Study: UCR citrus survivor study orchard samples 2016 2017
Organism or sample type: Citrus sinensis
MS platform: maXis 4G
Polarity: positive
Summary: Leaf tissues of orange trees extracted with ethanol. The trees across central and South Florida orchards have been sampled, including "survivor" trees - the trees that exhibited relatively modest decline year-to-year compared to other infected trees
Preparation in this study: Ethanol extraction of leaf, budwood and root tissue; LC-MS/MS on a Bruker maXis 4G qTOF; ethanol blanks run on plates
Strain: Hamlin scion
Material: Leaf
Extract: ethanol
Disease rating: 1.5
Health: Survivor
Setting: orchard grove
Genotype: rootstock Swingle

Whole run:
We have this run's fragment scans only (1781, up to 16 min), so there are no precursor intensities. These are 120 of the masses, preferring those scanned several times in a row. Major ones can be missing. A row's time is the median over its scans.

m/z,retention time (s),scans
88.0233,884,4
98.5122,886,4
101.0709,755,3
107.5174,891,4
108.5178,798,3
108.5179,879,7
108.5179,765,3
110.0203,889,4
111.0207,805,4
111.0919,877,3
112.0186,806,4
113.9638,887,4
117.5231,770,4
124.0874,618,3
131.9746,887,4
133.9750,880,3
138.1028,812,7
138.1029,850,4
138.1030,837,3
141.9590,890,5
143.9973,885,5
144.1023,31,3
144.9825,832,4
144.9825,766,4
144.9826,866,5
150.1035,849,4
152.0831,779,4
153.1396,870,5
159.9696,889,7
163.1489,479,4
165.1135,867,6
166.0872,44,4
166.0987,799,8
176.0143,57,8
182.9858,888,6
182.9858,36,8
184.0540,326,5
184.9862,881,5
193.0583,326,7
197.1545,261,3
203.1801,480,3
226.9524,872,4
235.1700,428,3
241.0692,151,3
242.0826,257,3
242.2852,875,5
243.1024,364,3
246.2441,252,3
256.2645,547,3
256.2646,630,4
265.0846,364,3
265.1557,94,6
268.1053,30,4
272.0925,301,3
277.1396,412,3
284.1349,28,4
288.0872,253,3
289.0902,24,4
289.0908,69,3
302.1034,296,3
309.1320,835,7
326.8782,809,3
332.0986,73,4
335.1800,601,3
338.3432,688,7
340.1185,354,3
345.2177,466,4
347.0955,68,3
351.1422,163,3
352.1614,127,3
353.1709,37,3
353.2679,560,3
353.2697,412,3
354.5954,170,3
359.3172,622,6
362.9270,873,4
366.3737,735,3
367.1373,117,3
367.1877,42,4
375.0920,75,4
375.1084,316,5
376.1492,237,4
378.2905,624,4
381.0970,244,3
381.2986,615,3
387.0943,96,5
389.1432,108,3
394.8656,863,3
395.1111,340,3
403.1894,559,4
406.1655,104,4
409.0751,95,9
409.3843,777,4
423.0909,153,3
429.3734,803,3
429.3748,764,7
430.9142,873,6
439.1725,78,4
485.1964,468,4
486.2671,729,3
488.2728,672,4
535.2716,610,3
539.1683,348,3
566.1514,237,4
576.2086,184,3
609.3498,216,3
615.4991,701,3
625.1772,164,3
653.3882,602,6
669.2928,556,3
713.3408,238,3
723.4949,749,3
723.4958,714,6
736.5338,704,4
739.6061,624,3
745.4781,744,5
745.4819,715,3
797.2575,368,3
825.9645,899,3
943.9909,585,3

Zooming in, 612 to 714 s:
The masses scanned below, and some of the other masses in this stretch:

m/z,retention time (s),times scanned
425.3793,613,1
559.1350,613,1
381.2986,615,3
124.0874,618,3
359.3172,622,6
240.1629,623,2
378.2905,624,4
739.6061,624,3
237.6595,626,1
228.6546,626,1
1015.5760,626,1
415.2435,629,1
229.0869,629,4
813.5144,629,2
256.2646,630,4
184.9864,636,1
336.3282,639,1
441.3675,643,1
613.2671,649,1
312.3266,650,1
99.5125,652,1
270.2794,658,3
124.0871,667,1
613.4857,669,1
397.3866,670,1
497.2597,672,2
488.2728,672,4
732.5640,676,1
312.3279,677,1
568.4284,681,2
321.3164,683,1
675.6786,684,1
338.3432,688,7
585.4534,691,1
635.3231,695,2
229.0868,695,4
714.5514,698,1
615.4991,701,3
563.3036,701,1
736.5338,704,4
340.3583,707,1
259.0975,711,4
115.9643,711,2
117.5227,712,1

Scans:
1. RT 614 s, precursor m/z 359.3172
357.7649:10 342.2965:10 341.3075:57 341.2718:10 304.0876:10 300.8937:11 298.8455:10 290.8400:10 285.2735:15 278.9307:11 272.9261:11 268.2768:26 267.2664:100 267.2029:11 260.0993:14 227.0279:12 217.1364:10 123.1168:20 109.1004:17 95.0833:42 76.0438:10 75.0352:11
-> C21H43O4+; most likely C21H42O4 as [M+H]+. No structure assigned. Confidence 0.78.
Fragment ions: m/z 341.3075 C21H41O3+ (H2O lost); m/z 267.2664 C18H35O+ (C3H8O3 lost); m/z 123.1168 C9H15+; m/z 109.1004 C8H13+

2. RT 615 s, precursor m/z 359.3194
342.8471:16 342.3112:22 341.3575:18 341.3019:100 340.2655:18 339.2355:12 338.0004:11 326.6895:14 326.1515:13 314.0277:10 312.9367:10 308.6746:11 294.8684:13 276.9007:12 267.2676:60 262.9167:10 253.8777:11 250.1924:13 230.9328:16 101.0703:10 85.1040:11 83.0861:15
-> By mass alone: 101.0703 C4H9N2O+, 83.0861 C6H11+. No confident formula. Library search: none.

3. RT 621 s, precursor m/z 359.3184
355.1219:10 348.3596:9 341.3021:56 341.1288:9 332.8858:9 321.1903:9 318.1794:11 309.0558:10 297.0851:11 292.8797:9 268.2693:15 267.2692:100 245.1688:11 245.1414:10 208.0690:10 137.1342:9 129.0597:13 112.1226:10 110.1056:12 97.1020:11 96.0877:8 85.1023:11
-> A weak lead: MG 18:0, C21H42O4, [M+H]+. This scan alone may not settle the call. Confidence 0.52.
Fragment ions: m/z 341.3021 C21H41O3+ (H2O lost); m/z 267.2692 C18H35O+ (C3H8O3 lost); m/z 97.1020 C7H13+; m/z 85.1023 C6H13+

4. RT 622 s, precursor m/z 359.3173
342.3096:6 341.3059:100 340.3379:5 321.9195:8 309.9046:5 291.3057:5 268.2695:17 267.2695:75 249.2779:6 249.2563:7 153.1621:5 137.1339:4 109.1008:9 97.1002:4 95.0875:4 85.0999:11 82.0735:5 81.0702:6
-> A weak lead: MG 18:0, C21H42O4, [M+H]+. Confidence 0.65.
Fragment ions: m/z 341.3059 C21H41O3+ (H2O lost); m/z 267.2695 C18H35O+ (C3H8O3 lost); m/z 249.2563 C18H33+; m/z 109.1008 C8H13+; m/z 97.1002 C7H13+; m/z 85.0999 C6H13+; m/z 81.0702 C6H9+

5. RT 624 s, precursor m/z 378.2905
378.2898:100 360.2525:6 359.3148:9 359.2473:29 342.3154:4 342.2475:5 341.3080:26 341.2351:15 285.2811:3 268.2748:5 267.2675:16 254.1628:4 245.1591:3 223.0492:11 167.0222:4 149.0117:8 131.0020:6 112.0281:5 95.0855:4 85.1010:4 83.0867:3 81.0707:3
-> Neutral losses: HCl to 342.3154. By mass alone: 95.0855 C7H11+, 85.1010 C6H13+, 83.0867 C6H11+, 81.0707 C6H9+. No confident formula. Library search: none.

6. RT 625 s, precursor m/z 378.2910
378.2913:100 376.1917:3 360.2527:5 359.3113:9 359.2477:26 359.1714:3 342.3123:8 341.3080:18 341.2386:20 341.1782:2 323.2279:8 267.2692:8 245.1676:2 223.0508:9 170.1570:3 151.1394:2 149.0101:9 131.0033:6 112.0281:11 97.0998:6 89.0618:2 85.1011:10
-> By mass alone: 97.0998 C7H13+, 85.1011 C6H13+. No confident formula. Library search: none.

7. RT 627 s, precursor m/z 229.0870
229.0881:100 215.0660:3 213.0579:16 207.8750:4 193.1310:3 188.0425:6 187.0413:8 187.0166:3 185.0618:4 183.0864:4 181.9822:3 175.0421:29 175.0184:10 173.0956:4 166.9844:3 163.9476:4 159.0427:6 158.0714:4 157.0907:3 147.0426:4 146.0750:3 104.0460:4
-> Neutral losses: C3H6 to 187.0413. No confident formula. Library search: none.

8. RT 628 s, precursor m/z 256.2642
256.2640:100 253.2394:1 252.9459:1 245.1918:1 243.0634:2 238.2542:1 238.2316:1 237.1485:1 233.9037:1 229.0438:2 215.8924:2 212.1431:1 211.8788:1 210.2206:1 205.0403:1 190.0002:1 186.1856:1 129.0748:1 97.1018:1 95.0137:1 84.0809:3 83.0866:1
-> Tentative composition C16H34NO+.

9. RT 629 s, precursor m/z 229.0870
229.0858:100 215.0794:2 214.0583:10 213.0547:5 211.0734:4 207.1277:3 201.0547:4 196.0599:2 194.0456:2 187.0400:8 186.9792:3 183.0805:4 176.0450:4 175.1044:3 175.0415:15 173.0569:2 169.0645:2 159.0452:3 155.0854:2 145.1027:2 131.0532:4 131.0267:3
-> C14H13O3+; most likely C14H12O3 as [M+H]+. No structure assigned.

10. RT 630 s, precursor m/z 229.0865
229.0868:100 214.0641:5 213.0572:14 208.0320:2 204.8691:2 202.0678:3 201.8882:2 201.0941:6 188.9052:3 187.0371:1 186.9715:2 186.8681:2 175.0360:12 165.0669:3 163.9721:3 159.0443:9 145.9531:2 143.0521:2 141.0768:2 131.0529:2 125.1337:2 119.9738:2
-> Tentative composition C14H13O3+.

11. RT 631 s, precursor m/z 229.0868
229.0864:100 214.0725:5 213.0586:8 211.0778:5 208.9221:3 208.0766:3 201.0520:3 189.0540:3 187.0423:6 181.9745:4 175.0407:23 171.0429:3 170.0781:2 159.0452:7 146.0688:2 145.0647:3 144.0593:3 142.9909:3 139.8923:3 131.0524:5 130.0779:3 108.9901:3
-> Tentative composition C14H13O3+.

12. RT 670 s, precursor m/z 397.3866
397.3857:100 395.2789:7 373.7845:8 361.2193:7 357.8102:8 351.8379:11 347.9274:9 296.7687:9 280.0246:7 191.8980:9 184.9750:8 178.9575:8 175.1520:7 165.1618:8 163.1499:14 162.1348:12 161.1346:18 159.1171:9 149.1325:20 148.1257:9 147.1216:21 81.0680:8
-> Tentative composition C29H49+. This scan alone may not settle the call.

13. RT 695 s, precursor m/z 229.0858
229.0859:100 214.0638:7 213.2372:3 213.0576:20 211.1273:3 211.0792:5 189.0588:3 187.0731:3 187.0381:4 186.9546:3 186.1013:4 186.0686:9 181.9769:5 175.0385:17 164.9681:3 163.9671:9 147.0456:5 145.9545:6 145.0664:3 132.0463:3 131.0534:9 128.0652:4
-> The ion is C14H13O3+.

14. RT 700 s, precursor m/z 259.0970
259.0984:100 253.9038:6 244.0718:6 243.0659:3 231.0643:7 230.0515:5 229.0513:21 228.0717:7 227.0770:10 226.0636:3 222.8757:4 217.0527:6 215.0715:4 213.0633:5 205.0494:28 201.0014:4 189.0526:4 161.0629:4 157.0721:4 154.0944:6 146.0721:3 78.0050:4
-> C15H15O4+; most likely C15H14O4 as [M+H]+. No structure assigned.

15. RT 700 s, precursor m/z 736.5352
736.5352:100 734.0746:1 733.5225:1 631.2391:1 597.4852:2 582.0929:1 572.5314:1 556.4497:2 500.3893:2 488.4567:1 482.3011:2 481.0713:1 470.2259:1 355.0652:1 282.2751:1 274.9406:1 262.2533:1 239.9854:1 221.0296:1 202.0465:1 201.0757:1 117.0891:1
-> Tentative composition C40H75NNaO9+. This scan alone may not settle the call.

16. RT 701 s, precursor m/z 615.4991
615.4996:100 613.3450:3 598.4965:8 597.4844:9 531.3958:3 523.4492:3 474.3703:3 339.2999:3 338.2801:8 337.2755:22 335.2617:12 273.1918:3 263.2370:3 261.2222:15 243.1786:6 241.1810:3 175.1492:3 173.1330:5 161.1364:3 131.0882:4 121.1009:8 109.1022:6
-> Tentative composition C39H67O5+.
Fragment ions: m/z 615.4996 C39H67O5+ precursor; m/z 597.4844 C39H65O4+ (H2O lost); m/z 523.4492 C36H59O2+ (C3H8O3 lost); m/z 337.2755 C21H37O3+; m/z 263.2370 C18H31O+; m/z 261.2222 C18H29O+; m/z 241.1810 C14H25O3+; m/z 175.1492 C13H19+; m/z 173.1330 C13H17+; m/z 121.1009 C9H13+; m/z 109.1022 C8H13+

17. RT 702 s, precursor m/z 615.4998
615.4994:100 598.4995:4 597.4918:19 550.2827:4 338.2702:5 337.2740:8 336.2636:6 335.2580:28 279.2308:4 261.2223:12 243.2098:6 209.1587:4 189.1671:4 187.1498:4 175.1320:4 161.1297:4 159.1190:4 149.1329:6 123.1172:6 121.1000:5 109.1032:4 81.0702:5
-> C39H67O5+; most likely C39H66O5 as [M+H]+. No structure assigned. Confidence 0.94. Likely class: Glycerolipids.
Fragment ions: m/z 615.4994 C39H67O5+ precursor; m/z 597.4918 C39H65O4+ (H2O lost); m/z 337.2740 C21H37O3+; m/z 335.2580 C21H35O3+; m/z 279.2308 C18H31O2+; m/z 261.2223 C18H29O+; m/z 243.2098 C18H27+; m/z 175.1320 C9H19O3+; m/z 149.1329 C11H17+; m/z 123.1172 C9H15+; m/z 121.1000 C9H13+; m/z 81.0702 C6H9+

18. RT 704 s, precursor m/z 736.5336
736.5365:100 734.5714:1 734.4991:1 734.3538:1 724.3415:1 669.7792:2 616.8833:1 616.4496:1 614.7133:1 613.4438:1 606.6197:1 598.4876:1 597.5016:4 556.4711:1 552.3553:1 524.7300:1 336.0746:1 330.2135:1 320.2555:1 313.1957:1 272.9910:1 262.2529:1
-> Tentative composition C40H75NNaO9+. This scan alone may not settle the call.

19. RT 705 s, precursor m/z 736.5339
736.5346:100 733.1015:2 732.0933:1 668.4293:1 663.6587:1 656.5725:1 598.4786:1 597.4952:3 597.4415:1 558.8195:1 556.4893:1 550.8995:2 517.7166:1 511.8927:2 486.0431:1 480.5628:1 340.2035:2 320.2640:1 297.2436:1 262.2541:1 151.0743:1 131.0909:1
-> Tentative composition C40H75NNaO9+. This scan alone may not settle the call.

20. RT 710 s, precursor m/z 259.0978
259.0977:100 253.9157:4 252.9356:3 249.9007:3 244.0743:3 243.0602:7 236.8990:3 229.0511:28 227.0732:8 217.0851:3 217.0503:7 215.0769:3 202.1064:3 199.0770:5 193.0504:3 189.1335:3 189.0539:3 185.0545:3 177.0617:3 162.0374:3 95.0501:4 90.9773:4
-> Tentative composition C15H15O4+. Confidence 0.87.
Chance of each structure for C15H14O4 [M+H]+: 5-Methoxyseselin, COc1cc2c(c3oc(=O)ccc13)C=CC(C)(C)O2 (0.08); Xanthoxyletin, COc1c2c(cc3oc(=O)ccc13)OC(C)(C)C=C2 (0.07); Alloxanthoxyletin, COc1cc2oc(=O)ccc2c2c1C=CC(C)(C)O2 (0.06); 4-methoxy-8,8-dimethylpyrano[2,3-f]chromen-2-one, COc1cc(=O)oc2c3c(ccc12)OC(C)(C)C=C3 (0.05); not listed (0.74)
Fragment ions: m/z 259.0977 C15H15O4+ precursor; m/z 229.0511 C13H9O4+ (C2H6 lost); m/z 217.0851 C13H13O3+ (C2H2O lost); m/z 217.0503 C12H9O4+ (C3H6 lost); m/z 193.0504 C10H9O4+ (C5H6 lost); m/z 189.0539 C11H9O3+ (C4H6O lost); m/z 95.0501 C6H7O+

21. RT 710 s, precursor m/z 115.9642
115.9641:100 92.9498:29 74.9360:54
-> Likely inorganic or metal-containing ion. This scan alone may not settle the call. Confidence 0.73.

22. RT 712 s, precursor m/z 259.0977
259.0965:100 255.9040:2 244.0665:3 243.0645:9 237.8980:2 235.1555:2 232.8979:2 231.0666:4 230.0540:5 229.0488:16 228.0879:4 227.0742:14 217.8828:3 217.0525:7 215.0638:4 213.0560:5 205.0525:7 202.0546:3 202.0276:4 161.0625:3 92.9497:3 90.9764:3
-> C15H15O4+; most likely C15H14O4 as [M+H]+. No structure assigned.

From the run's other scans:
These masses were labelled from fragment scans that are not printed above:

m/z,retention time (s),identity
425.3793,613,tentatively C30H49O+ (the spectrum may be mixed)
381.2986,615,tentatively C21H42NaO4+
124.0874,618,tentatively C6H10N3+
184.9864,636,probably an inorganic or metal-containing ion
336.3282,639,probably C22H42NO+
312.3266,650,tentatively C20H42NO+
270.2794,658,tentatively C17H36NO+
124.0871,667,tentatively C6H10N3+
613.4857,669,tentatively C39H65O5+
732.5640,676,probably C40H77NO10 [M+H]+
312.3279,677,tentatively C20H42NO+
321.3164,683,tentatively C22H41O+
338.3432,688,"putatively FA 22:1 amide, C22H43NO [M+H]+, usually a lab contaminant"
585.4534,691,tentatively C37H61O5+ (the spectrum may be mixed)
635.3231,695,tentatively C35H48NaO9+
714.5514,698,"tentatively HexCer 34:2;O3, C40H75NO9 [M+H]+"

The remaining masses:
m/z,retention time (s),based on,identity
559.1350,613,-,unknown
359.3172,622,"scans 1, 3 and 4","tentatively MG 18:0, C21H42O4 [M+H]+"
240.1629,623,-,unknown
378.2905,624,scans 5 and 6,unknown
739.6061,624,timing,probably [2M+Na]+ of the molecule that gives 359.3172 (tentatively MG 18:0)
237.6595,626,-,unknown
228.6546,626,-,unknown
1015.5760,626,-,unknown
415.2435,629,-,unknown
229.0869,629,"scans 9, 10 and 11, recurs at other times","probably C14H12O3 [M+H]+ (perhaps background, or a peak's tail)"
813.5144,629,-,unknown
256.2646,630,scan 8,tentatively C16H34NO+
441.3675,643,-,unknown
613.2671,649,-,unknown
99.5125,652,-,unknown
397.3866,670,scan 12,tentatively C29H49+
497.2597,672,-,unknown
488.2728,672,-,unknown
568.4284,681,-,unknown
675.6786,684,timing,"probably [2M+H]+ of the molecule that gives 338.3432 (putatively FA 22:1 amide), usually a lab contaminant"
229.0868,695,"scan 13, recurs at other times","probably C14H13O3+ (perhaps background, or a peak's tail)"
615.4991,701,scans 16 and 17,probably C39H66O5 [M+H]+
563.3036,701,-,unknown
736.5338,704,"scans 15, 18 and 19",tentatively C40H75NNaO9+
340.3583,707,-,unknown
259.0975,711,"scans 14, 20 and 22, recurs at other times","probably C15H14O4 [M+H]+ (perhaps background, or a peak's tail)"
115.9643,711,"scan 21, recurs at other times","probably an inorganic or metal-containing ion (perhaps background, or a peak's tail)"
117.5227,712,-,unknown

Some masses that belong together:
- At 622 s, 2 masses probably come from one molecule, tentatively MG 18:0 (C21H42O4): 359.3172 [M+H]+ and 739.6061 [2M+Na]+.
- At 688 s, 2 masses probably come from one molecule, putatively FA 22:1 amide (C22H43NO), usually a lab contaminant: 338.3432 [M+H]+ and 675.6786 [2M+H]+.